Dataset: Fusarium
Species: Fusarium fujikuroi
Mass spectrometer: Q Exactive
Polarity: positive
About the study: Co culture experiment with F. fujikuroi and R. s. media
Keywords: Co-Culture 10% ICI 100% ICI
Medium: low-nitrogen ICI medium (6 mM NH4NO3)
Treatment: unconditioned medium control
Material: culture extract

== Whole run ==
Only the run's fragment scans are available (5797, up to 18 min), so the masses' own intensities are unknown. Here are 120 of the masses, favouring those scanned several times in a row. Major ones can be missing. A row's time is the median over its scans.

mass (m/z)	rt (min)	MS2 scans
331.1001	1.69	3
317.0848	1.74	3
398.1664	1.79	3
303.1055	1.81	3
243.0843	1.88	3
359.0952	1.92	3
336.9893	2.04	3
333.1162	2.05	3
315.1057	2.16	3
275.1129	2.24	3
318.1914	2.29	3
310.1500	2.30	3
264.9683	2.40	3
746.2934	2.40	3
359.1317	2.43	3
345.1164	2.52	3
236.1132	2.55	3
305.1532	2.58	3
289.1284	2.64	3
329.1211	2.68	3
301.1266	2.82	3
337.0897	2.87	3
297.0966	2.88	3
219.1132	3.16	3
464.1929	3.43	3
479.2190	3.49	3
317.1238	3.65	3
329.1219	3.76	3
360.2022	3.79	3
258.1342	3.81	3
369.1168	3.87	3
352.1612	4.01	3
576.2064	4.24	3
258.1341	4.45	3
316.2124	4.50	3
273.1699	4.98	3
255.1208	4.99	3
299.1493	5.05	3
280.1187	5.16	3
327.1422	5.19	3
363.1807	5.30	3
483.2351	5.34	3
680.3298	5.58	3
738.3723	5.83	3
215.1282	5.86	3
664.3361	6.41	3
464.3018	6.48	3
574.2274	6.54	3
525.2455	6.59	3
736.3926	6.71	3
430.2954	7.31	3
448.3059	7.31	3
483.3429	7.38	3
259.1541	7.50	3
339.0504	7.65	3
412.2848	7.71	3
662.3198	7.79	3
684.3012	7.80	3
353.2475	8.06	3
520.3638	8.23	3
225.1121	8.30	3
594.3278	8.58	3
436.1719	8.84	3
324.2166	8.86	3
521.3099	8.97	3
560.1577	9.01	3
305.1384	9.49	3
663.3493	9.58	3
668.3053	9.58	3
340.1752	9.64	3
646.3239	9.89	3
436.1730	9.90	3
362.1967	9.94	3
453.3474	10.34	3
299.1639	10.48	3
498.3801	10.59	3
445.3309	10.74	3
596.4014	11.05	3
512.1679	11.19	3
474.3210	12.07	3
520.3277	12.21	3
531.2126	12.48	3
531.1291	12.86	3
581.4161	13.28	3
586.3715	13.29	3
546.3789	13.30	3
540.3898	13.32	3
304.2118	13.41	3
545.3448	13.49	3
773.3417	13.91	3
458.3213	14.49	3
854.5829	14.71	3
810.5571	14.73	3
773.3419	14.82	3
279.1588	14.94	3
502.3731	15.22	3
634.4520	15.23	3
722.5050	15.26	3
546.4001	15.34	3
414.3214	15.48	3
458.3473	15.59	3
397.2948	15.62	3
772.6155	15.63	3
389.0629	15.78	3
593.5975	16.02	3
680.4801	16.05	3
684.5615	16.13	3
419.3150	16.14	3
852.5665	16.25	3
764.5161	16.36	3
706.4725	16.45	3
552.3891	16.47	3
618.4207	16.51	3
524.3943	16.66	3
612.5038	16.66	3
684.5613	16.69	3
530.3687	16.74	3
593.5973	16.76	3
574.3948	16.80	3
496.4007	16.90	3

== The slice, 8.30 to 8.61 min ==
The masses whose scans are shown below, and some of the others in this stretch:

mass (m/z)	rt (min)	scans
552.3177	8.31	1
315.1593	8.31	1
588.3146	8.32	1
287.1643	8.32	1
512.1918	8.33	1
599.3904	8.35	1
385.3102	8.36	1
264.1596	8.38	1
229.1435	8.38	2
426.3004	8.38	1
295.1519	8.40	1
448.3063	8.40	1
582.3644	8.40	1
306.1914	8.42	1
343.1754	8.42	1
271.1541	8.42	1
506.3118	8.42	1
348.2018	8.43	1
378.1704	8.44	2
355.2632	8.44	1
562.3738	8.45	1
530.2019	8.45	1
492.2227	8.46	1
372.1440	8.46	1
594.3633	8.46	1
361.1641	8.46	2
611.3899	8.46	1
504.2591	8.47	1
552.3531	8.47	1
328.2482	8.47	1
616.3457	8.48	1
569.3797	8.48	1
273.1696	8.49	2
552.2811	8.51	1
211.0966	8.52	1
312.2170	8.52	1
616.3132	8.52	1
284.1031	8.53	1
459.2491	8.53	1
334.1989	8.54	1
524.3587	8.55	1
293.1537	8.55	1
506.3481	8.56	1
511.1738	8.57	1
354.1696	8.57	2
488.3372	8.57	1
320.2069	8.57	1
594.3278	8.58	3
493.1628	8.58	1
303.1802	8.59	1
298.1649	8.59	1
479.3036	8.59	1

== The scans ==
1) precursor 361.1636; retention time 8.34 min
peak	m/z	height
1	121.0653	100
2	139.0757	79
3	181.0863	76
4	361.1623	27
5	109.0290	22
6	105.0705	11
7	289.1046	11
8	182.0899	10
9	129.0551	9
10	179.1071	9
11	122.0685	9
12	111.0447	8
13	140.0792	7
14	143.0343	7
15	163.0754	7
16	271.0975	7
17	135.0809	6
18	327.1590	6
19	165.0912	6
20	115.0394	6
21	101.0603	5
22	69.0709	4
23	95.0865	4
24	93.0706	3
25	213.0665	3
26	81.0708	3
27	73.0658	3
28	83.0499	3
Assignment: Best ion formula, uncertain: C20H25O6+. Estimated probability 0.65.
Assigned peaks: m/z 69.0709 C5H9+; m/z 95.0865 C7H11+; m/z 101.0603 C5H9O2+; m/z 105.0705 C8H9+; m/z 109.0290 C6H5O2+; m/z 111.0447 C6H7O2+; m/z 115.0394 C5H7O3+; m/z 121.0653 C8H9O+; m/z 129.0551 C6H9O3+; m/z 135.0809 C9H11O+; m/z 139.0757 C8H11O2+; m/z 143.0343 C6H7O4+; m/z 163.0754 C10H11O2+; m/z 165.0912 C10H13O2+; m/z 179.1071 C11H15O2+; m/z 181.0863 C10H13O3+; m/z 271.0975 C16H15O4+ (loss of C4H10O2); m/z 361.1623 C20H25O6+ (precursor)

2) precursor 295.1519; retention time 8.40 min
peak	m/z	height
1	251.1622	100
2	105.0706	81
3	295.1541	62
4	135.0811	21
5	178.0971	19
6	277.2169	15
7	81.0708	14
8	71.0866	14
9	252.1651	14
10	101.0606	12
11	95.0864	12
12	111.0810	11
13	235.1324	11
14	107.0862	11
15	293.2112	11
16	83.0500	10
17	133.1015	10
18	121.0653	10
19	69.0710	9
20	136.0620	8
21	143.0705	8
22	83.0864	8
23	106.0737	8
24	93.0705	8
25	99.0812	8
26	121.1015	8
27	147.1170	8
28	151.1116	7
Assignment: Likely formula C14H24O5 ([M+Na]+, ion C14H24NaO5+). Estimated probability 0.78.
Assigned peaks: m/z 69.0710 C5H9+; m/z 71.0866 C5H11+; m/z 81.0708 C6H9+; m/z 83.0500 C5H7O+; m/z 83.0864 C6H11+; m/z 93.0705 C7H9+; m/z 95.0864 C7H11+; m/z 99.0812 C6H11O+; m/z 101.0606 C5H9O2+; m/z 105.0706 C8H9+; m/z 107.0862 C8H11+; m/z 111.0810 C7H11O+; m/z 121.0653 C8H9O+; m/z 121.1015 C9H13+; m/z 133.1015 C10H13+; m/z 135.0811 C9H11O+; m/z 143.0705 C7H11O3+; m/z 147.1170 C11H15+; m/z 151.1116 C10H15O+; m/z 235.1324 C12H20NaO3+ (loss of C2H4O2); m/z 251.1622 C13H24NaO3+ (loss of CO2); m/z 295.1541 C14H24NaO5+ (precursor)

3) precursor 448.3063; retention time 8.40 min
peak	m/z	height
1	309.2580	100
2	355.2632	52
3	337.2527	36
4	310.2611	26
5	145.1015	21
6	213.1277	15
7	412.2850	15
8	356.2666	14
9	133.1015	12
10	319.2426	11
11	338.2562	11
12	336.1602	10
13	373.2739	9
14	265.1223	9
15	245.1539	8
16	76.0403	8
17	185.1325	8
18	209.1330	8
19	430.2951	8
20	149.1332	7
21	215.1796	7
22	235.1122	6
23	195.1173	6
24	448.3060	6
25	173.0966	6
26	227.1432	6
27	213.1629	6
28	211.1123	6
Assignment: Likely formula C26H41NO5 ([M+H]+, ion C26H42NO5+). Estimated probability 0.92.
Possible structures for C26H41NO5 [M+H]+ (probability): CC(CCC(=O)NCC(=O)O)C1CCC2C3CCC4CC(O)CCC4(C)C3CC(=O)C12C (in silico) (0.15); 7-oxo-glycolithocholate, CC(CCC(=O)NCC(=O)O)C1CCC2C3C(=O)CC4CC(O)CCC4(C)C3CCC12C (0.03); something else (0.82)
Assigned peaks: m/z 76.0403 C2H6NO2+; m/z 133.1015 C10H13+; m/z 145.1015 C11H13+; m/z 149.1332 C11H17+; m/z 173.0966 C12H13O+; m/z 185.1325 C14H17+; m/z 195.1173 C15H15+; m/z 209.1330 C16H17+; m/z 211.1123 C15H15O+; m/z 213.1277 C15H17O+; m/z 215.1796 C16H23+; m/z 227.1432 C16H19O+; m/z 235.1122 C17H15O+; m/z 245.1539 C16H21O2+; m/z 309.2580 C23H33+; m/z 319.2426 C24H31+; m/z 337.2527 C24H33O+; m/z 355.2632 C24H35O2+ (loss of C2H7NO3); m/z 373.2739 C24H37O3+ (loss of C2H5NO2); m/z 412.2850 C26H38NO3+ (loss of 2 H2O); m/z 430.2951 C26H40NO4+ (loss of H2O); m/z 448.3060 C26H42NO5+ (precursor)

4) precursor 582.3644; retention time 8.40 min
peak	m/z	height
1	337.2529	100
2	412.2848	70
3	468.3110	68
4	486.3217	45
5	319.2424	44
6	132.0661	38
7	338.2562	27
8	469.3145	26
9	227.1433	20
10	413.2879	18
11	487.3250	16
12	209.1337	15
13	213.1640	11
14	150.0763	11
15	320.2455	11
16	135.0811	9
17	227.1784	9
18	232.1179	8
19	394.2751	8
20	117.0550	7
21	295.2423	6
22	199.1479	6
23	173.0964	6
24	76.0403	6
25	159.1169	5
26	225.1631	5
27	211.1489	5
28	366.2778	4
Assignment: Best ion formula, uncertain: C31H52NO9+. This ion alone may not settle the call. Estimated probability 0.83.
Assigned peaks: m/z 76.0403 C2H6NO2+; m/z 117.0550 C5H9O3+; m/z 132.0661 C5H10NO3+; m/z 135.0811 C9H11O+; m/z 150.0763 C5H12NO4+; m/z 159.1169 C12H15+; m/z 173.0964 C12H13O+; m/z 199.1479 C15H19+; m/z 209.1337 C16H17+; m/z 211.1489 C16H19+; m/z 213.1640 C16H21+; m/z 227.1433 C16H19O+; m/z 232.1179 C10H18NO5+; m/z 295.2423 C22H31+; m/z 319.2424 C24H31+; m/z 412.2848 C23H40O6+•; m/z 468.3110 C29H42NO4+; m/z 486.3217 C29H44NO5+

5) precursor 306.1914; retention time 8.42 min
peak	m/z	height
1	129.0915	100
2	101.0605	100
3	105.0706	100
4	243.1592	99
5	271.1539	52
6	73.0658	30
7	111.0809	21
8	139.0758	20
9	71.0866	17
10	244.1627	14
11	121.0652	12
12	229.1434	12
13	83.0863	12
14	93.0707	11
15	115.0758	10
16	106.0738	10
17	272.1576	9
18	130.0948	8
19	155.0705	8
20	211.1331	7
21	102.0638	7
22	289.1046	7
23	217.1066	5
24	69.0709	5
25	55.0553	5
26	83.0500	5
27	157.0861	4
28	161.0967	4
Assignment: Likely formula C14H24O6 ([M+NH4]+, ion C14H28NO6+). Estimated probability 0.97.
Assigned peaks: m/z 55.0553 C4H7+; m/z 69.0709 C5H9+; m/z 71.0866 C5H11+; m/z 73.0658 C4H9O+; m/z 83.0500 C5H7O+; m/z 83.0863 C6H11+; m/z 93.0707 C7H9+; m/z 101.0605 C5H9O2+; m/z 105.0706 C8H9+; m/z 111.0809 C7H11O+; m/z 115.0758 C6H11O2+; m/z 121.0652 C8H9O+; m/z 129.0915 C7H13O2+; m/z 139.0758 C8H11O2+; m/z 155.0705 C8H11O3+; m/z 157.0861 C8H13O3+; m/z 161.0967 C11H13O+; m/z 211.1331 C12H19O3+; m/z 217.1066 C10H17O5+ (loss of C4H11NO); m/z 229.1434 C12H21O4+ (loss of C2H7NO2); m/z 243.1592 C13H23O4+ (loss of CH5NO2); m/z 271.1539 C14H23O5+ (loss of H2O + NH3)

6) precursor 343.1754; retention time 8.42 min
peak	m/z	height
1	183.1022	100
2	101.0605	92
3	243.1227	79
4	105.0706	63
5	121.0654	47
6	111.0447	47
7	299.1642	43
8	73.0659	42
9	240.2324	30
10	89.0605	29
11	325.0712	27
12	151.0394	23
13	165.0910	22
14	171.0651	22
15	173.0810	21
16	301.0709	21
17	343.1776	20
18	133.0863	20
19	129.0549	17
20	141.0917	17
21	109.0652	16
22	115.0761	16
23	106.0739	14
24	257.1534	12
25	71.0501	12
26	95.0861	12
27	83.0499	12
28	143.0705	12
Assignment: Low-mass fragments fit 141.0917 C8H13O2+, 121.0654 C8H9O+, 115.0761 C6H11O2+, 111.0447 C6H7O2+, 105.0706 C8H9+, 101.0605 C5H9O2+, 95.0861 C7H11+, 89.0605 C4H9O2+, 83.0499 C5H7O+, 73.0659 C4H9O+, 71.0501 C4H7O+. Commonly read as 89.0605 (polyethylene glycol unit), though other structures fit.

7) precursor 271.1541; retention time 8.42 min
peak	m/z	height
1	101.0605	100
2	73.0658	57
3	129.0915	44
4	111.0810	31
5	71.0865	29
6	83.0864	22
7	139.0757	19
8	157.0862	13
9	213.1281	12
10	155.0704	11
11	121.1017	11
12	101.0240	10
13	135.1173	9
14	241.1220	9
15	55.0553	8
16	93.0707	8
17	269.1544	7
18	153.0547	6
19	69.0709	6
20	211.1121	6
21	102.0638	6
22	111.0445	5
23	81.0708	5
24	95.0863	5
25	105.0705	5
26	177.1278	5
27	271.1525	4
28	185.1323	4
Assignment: Best ion formula, uncertain: C14H23O5+. Estimated probability 0.75.
Assigned peaks: m/z 55.0553 C4H7+; m/z 69.0709 C5H9+; m/z 71.0865 C5H11+; m/z 73.0658 C4H9O+; m/z 81.0708 C6H9+; m/z 83.0864 C6H11+; m/z 93.0707 C7H9+; m/z 95.0863 C7H11+; m/z 101.0240 C4H5O3+; m/z 101.0605 C5H9O2+; m/z 105.0705 C8H9+; m/z 111.0445 C6H7O2+; m/z 111.0810 C7H11O+; m/z 121.1017 C9H13+; m/z 129.0915 C7H13O2+; m/z 135.1173 C10H15+; m/z 139.0757 C8H11O2+; m/z 153.0547 C8H9O3+; m/z 155.0704 C8H11O3+; m/z 157.0862 C8H13O3+; m/z 177.1278 C12H17O+ (loss of C2H6O4); m/z 271.1525 C14H23O5+ (precursor)

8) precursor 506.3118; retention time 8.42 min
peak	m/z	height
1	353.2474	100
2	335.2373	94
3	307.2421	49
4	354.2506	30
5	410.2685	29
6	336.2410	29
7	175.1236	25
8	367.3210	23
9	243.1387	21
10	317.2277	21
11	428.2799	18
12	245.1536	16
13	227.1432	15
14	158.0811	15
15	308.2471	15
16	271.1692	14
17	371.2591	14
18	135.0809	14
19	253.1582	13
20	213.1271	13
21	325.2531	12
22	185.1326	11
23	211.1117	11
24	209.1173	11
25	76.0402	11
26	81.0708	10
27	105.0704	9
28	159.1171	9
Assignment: Likely formula C28H43NO7 ([M+H]+, ion C28H44NO7+). A better scan would help confirm this. Estimated probability 0.79.
Assigned peaks: m/z 76.0402 C2H6NO2+; m/z 81.0708 C6H9+; m/z 105.0704 C8H9+; m/z 135.0809 C9H11O+; m/z 158.0811 C7H12NO3+; m/z 159.1171 C12H15+; m/z 185.1326 C14H17+; m/z 209.1173 C12H17O3+; m/z 211.1117 C15H15O+; m/z 213.1271 C15H17O+; m/z 227.1432 C16H19O+; m/z 243.1387 C16H19O2+; m/z 245.1536 C16H21O2+; m/z 253.1582 C18H21O+; m/z 271.1692 C18H23O2+; m/z 307.2421 C23H31+; m/z 325.2531 C23H33O+; m/z 353.2474 C24H33O2+; m/z 371.2591 C24H35O3+; m/z 410.2685 C26H36NO3+; m/z 428.2799 C26H38NO4+ (loss of C2H6O3)

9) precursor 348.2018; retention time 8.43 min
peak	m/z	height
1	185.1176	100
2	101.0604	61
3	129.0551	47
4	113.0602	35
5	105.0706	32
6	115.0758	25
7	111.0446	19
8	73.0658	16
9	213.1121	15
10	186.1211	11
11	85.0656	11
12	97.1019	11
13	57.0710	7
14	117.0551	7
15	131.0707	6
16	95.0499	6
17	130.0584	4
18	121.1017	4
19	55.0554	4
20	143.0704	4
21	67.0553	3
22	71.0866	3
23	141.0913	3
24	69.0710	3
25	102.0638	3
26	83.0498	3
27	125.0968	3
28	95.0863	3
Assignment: Likely formula C16H26O7 ([M+NH4]+, ion C16H30NO7+). Estimated probability 0.79.
Assigned peaks: m/z 57.0710 C4H9+; m/z 73.0658 C4H9O+; m/z 85.0656 C5H9O+; m/z 95.0499 C6H7O+; m/z 97.1019 C7H13+; m/z 101.0604 C5H9O2+; m/z 105.0706 C8H9+; m/z 111.0446 C6H7O2+; m/z 113.0602 C6H9O2+; m/z 115.0758 C6H11O2+; m/z 117.0551 C5H9O3+; m/z 129.0551 C6H9O3+; m/z 131.0707 C6H11O3+; m/z 185.1176 C10H17O3+; m/z 213.1121 C11H17O4+

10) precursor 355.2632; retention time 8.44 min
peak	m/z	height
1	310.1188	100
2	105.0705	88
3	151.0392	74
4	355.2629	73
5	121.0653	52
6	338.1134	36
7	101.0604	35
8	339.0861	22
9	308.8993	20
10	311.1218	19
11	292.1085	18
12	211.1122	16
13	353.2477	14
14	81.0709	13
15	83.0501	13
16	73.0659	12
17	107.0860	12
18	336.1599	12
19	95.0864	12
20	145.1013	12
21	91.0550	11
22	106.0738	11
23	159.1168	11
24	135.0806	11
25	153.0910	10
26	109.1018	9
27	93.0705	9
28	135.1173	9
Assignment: Best ion formula, uncertain: C24H35O2+. Possibly formed in the source.

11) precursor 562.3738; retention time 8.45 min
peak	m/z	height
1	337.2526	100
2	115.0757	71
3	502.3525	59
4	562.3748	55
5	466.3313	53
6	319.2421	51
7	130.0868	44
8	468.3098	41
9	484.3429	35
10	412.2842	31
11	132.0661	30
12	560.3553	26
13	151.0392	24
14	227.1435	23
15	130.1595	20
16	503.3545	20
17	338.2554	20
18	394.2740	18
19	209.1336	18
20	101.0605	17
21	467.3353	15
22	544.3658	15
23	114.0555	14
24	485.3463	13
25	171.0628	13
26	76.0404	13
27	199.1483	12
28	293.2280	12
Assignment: Precursor loses H2O to 544.3658, C2H4O2 to 502.3525. Low-mass fragments fit 132.0661 C5H10NO3+, 130.1595 C8H20N+, 114.0555 C5H8NO2+, 101.0605 C5H9O2+, 76.0404 C2H6NO2+.

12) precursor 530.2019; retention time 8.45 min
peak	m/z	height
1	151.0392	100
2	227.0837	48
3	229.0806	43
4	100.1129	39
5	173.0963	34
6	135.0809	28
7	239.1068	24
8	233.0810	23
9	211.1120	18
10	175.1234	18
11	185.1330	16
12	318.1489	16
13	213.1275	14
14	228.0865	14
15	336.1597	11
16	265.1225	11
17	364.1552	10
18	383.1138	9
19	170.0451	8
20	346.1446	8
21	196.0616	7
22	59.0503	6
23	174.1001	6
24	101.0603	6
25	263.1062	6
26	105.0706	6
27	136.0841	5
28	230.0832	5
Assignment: Best ion formula, uncertain: C27H32NO10+. Estimated probability 0.59.
Assigned peaks: m/z 59.0503 C3H7O+; m/z 100.1129 C6H14N+; m/z 101.0603 C5H9O2+; m/z 105.0706 C8H9+; m/z 135.0809 C9H11O+; m/z 151.0392 C8H7O3+; m/z 170.0451 C7H8NO4+; m/z 173.0963 C12H13O+; m/z 185.1330 C14H17+; m/z 196.0616 C9H10NO4+; m/z 211.1120 C15H15O+; m/z 213.1275 C15H17O+; m/z 233.0810 C13H13O4+; m/z 239.1068 C16H15O2+; m/z 263.1062 C18H15O2+; m/z 265.1225 C18H17O2+; m/z 318.1489 C21H20NO2+; m/z 336.1597 C21H22NO3+; m/z 346.1446 C22H20NO3+; m/z 364.1552 C22H22NO4+; m/z 383.1138 C21H19O7+

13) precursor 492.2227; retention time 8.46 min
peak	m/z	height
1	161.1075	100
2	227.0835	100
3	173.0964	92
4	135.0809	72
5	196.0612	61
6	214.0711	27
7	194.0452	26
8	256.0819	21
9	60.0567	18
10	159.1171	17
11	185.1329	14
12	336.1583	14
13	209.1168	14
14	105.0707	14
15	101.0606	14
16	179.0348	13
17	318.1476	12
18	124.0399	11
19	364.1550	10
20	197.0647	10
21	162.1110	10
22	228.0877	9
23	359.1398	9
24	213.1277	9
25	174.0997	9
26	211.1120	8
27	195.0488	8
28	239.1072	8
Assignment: Likely formula C25H33NO9 ([M+H]+, ion C25H34NO9+). A better scan would help confirm this. Estimated probability 0.72.
Assigned peaks: m/z 101.0606 C5H9O2+; m/z 105.0707 C8H9+; m/z 124.0399 C6H6NO2+; m/z 135.0809 C9H11O+; m/z 159.1171 C12H15+; m/z 173.0964 C12H13O+; m/z 179.0348 C9H7O4+; m/z 185.1329 C14H17+; m/z 194.0452 C9H8NO4+; m/z 196.0612 C9H10NO4+; m/z 209.1168 C12H17O3+; m/z 211.1120 C15H15O+; m/z 213.1277 C15H17O+; m/z 214.0711 C9H12NO5+; m/z 239.1072 C16H15O2+; m/z 256.0819 C11H14NO6+; m/z 318.1476 C18H22O5+•; m/z 336.1583 C18H24O6+•; m/z 364.1550 C22H22NO4+

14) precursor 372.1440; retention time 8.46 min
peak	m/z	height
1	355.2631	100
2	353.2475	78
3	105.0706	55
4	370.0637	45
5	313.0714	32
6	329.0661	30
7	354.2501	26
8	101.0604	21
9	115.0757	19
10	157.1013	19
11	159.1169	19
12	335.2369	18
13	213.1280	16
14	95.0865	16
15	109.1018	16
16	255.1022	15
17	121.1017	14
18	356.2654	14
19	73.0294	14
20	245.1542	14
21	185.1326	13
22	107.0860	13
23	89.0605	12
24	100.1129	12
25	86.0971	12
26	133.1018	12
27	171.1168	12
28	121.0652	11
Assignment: Precursor loses C3H9N to 313.0714. Low-mass fragments fit 171.1168 C13H15+, 159.1169 C12H15+, 157.1013 C12H13+, 133.1018 C10H13+, 121.1017 C9H13+, 109.1018 C8H13+, 107.0860 C8H11+, 105.0706 C8H9+, 101.0604 C5H9O2+, 100.1129 C6H14N+, 95.0865 C7H11+, 89.0605 C4H9O2+, 86.0971 C5H12N+, 73.0294 C3H5O2+.

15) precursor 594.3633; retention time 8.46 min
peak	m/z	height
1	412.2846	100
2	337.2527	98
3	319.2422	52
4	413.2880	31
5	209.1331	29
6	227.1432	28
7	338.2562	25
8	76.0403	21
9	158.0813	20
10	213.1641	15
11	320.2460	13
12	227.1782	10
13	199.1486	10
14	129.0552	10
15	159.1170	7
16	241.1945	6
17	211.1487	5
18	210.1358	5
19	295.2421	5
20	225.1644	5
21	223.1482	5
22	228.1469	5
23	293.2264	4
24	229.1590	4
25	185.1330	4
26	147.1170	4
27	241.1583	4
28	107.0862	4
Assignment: Likely formula C32H51NO9 ([M+H]+, ion C32H52NO9+). Estimated probability 0.79.
Assigned peaks: m/z 76.0403 C2H6NO2+; m/z 129.0552 C6H9O3+; m/z 147.1170 C11H15+; m/z 158.0813 C7H12NO3+; m/z 159.1170 C12H15+; m/z 185.1330 C14H17+; m/z 199.1486 C15H19+; m/z 209.1331 C16H17+; m/z 211.1487 C16H19+; m/z 213.1641 C16H21+; m/z 223.1482 C17H19+; m/z 225.1644 C17H21+; m/z 227.1432 C16H19O+; m/z 229.1590 C16H21O+; m/z 241.1945 C18H25+; m/z 293.2264 C22H29+; m/z 295.2421 C22H31+; m/z 319.2422 C24H31+; m/z 337.2527 C24H33O+; m/z 412.2846 C26H38NO3+

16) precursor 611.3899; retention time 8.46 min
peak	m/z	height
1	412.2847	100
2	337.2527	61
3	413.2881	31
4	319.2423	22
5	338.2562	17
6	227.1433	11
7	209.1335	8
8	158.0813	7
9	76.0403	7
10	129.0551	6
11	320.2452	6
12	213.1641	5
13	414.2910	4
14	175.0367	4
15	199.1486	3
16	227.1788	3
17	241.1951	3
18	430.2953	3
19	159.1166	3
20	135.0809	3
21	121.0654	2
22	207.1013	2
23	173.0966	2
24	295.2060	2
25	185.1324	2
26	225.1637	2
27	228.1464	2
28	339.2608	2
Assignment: Elutes with scan 15, and the two masses fit one molecule, C32H51NO9, as [M+H]+ there and [M+NH4]+ here. That would make the ion C32H55N2O9+.
Assigned peaks: m/z 76.0403 C2H6NO2+; m/z 129.0551 C6H9O3+; m/z 158.0813 C7H12NO3+; m/z 209.1335 C16H17+; m/z 213.1641 C16H21+; m/z 227.1433 C16H19O+; m/z 319.2423 C24H31+; m/z 412.2847 C23H40O6+•

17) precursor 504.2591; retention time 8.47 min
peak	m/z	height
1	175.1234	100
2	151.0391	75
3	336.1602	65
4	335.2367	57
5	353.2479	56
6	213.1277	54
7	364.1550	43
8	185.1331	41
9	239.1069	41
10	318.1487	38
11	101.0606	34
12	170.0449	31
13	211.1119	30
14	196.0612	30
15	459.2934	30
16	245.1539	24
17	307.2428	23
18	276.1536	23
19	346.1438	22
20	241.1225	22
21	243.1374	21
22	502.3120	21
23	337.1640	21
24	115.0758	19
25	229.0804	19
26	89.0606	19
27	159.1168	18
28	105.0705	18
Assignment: Best ion formula, uncertain: C27H38NO8+. This ion alone may not settle the call. Estimated probability 0.54.
Assigned peaks: m/z 101.0606 C5H9O2+; m/z 105.0705 C8H9+; m/z 115.0758 C6H11O2+; m/z 151.0391 C8H7O3+; m/z 159.1168 C12H15+; m/z 170.0449 C7H8NO4+; m/z 185.1331 C14H17+; m/z 196.0612 C9H10NO4+; m/z 211.1119 C15H15O+; m/z 213.1277 C15H17O+; m/z 239.1069 C16H15O2+; m/z 241.1225 C16H17O2+; m/z 243.1374 C16H19O2+; m/z 245.1539 C16H21O2+; m/z 307.2428 C23H31+; m/z 318.1487 C18H22O5+•; m/z 335.2367 C24H31O+; m/z 346.1438 C19H22O6+•; m/z 353.2479 C24H33O2+; m/z 364.1550 C19H24O7+•

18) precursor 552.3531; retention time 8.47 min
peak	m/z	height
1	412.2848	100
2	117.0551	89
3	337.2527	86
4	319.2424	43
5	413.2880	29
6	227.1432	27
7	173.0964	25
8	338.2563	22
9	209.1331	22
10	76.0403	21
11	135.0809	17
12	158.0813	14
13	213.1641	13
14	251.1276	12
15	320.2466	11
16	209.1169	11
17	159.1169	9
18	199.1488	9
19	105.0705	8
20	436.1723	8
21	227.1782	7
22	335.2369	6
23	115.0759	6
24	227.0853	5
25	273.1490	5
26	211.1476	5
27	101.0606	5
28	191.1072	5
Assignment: Best ion formula, uncertain: C30H50NO8+. This ion alone may not settle the call. Estimated probability 0.74.
Assigned peaks: m/z 76.0403 C2H6NO2+; m/z 101.0606 C5H9O2+; m/z 105.0705 C8H9+; m/z 115.0759 C6H11O2+; m/z 117.0551 C5H9O3+; m/z 135.0809 C9H11O+; m/z 158.0813 C7H12NO3+; m/z 159.1169 C12H15+; m/z 173.0964 C12H13O+; m/z 191.1072 C12H15O2+; m/z 199.1488 C15H19+; m/z 209.1169 C12H17O3+; m/z 209.1331 C16H17+; m/z 211.1476 C16H19+; m/z 213.1641 C16H21+; m/z 227.0853 C18H11+; m/z 227.1432 C16H19O+; m/z 251.1276 C14H19O4+; m/z 273.1490 C17H21O3+; m/z 412.2848 C23H40O6+•

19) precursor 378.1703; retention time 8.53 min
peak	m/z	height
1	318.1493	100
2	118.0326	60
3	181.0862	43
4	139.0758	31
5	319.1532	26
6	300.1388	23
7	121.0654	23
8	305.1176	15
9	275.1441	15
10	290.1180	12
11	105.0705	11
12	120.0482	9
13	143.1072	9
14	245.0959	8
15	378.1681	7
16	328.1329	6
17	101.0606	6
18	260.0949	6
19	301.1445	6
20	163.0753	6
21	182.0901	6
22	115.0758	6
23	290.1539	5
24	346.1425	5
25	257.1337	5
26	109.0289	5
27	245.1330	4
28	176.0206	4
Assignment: Ion formula C23H24NO4+; adduct and structure open. This ion alone may not settle the call. Estimated probability 0.95.
Assigned peaks: m/z 101.0606 C5H9O2+; m/z 105.0705 C8H9+; m/z 109.0289 C6H5O2+; m/z 115.0758 C6H11O2+; m/z 121.0654 C8H9O+; m/z 139.0758 C8H11O2+; m/z 143.1072 C8H15O2+; m/z 163.0753 C10H11O2+; m/z 181.0862 C10H13O3+; m/z 245.0959 C18H13O+; m/z 245.1330 C19H17+; m/z 257.1337 C20H17+; m/z 275.1441 C20H19O+; m/z 290.1180 C19H16NO2+ (loss of C4H8O2); m/z 290.1539 C20H20NO+ (loss of C3H4O3); m/z 300.1388 C21H18NO+ (loss of C2H6O3); m/z 305.1176 C20H17O3+ (loss of C3H7NO); m/z 318.1493 C21H20NO2+ (loss of C2H4O2); m/z 328.1329 C22H18NO2+; m/z 378.1681 C23H24NO4+ (precursor)

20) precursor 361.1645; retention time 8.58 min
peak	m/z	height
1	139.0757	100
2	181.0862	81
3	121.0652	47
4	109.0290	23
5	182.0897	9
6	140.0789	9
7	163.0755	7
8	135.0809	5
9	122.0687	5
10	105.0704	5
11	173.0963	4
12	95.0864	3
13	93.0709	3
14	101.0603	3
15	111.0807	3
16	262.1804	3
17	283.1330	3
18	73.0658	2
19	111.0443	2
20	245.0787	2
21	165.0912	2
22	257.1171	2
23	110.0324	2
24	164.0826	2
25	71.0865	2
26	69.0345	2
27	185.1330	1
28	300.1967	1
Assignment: Best ion formula, uncertain: C20H25O6+. Estimated probability 0.65.
Assigned peaks: m/z 105.0704 C8H9+; m/z 109.0290 C6H5O2+; m/z 121.0652 C8H9O+; m/z 135.0809 C9H11O+; m/z 139.0757 C8H11O2+; m/z 163.0755 C10H11O2+; m/z 181.0862 C10H13O3+

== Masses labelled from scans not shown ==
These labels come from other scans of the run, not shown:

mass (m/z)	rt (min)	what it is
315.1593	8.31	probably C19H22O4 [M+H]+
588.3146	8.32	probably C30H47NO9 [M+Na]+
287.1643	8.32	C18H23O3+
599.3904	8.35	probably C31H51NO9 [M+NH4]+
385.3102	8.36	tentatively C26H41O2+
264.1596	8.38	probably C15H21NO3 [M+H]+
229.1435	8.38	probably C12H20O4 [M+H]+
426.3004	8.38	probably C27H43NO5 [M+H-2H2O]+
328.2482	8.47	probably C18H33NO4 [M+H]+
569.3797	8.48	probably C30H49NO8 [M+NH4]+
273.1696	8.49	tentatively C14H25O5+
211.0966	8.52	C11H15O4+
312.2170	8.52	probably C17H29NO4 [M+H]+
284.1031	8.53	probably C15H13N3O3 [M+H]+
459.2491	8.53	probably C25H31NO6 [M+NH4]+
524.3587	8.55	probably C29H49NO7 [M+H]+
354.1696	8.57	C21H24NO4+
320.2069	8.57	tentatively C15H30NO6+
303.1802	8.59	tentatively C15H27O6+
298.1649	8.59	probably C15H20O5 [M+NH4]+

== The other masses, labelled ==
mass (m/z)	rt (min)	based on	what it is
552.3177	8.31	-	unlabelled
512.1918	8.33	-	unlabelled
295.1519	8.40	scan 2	probably C14H24O5 [M+Na]+
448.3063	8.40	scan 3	probably C26H41NO5 [M+H]+
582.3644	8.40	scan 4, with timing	probably [M+H]+ of the molecule that gives 599.3904 (C31H51NO9)
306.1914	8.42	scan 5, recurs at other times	probably C14H24O6 [M+NH4]+ (perhaps background, or a peak's tail)
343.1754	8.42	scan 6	unlabelled
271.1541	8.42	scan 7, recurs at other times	tentatively C14H23O5+ (perhaps background, or a peak's tail)
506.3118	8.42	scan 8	probably C28H43NO7 [M+H]+
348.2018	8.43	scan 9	probably C16H26O7 [M+NH4]+
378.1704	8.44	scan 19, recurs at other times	probably C23H24NO4+ (perhaps background, or a peak's tail)
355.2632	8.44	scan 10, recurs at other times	tentatively C24H35O2+ (perhaps background, or a peak's tail)
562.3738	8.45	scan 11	unlabelled
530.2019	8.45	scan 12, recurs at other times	tentatively C27H32NO10+ (perhaps background, or a peak's tail)
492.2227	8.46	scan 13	probably C25H33NO9 [M+H]+
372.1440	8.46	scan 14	unlabelled
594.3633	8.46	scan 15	probably C32H51NO9 [M+H]+
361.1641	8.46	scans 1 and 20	tentatively C20H25O6+
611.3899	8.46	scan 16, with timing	probably [M+NH4]+ of the molecule that gives 594.3633 (C32H51NO9)
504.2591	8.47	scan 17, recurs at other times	tentatively C27H38NO8+ (perhaps background, or a peak's tail)
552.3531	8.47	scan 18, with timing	probably [M+H]+ of the molecule that gives 569.3797 (C30H49NO8)
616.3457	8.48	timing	probably [M+Na]+ of the molecule that gives 594.3633 (C32H51NO9)
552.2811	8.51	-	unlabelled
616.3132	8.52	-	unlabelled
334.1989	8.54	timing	probably [M+Na]+ of the molecule that gives 312.2170 (C17H29NO4)
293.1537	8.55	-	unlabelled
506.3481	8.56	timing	probably [M+H-H2O]+ of the molecule that gives 524.3587 (C29H49NO7)
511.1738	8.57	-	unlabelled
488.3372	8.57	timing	probably [M+H-2H2O]+ of the molecule that gives 524.3587 (C29H49NO7)
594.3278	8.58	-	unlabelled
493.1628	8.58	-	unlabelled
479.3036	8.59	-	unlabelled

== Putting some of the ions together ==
- At 8.35 min, 2 masses probably come from one molecule, C31H51NO9: 599.3904 [M+NH4]+ and 582.3644 [M+H]+.
- At 8.46 min, 3 masses probably come from one molecule, C32H51NO9: 594.3633 [M+H]+, 616.3457 [M+Na]+ and 611.3899 [M+NH4]+.
- At 8.48 min, 2 masses probably come from one molecule, C30H49NO8: 569.3797 [M+NH4]+ and 552.3531 [M+H]+.
- At 8.52 min, 2 masses probably come from one molecule, C17H29NO4: 312.2170 [M+H]+ and 334.1989 [M+Na]+.
- At 8.55 min, 3 masses probably come from one molecule, C29H49NO7: 524.3587 [M+H]+, 506.3481 [M+H-H2O]+ and 488.3372 [M+H-2H2O]+.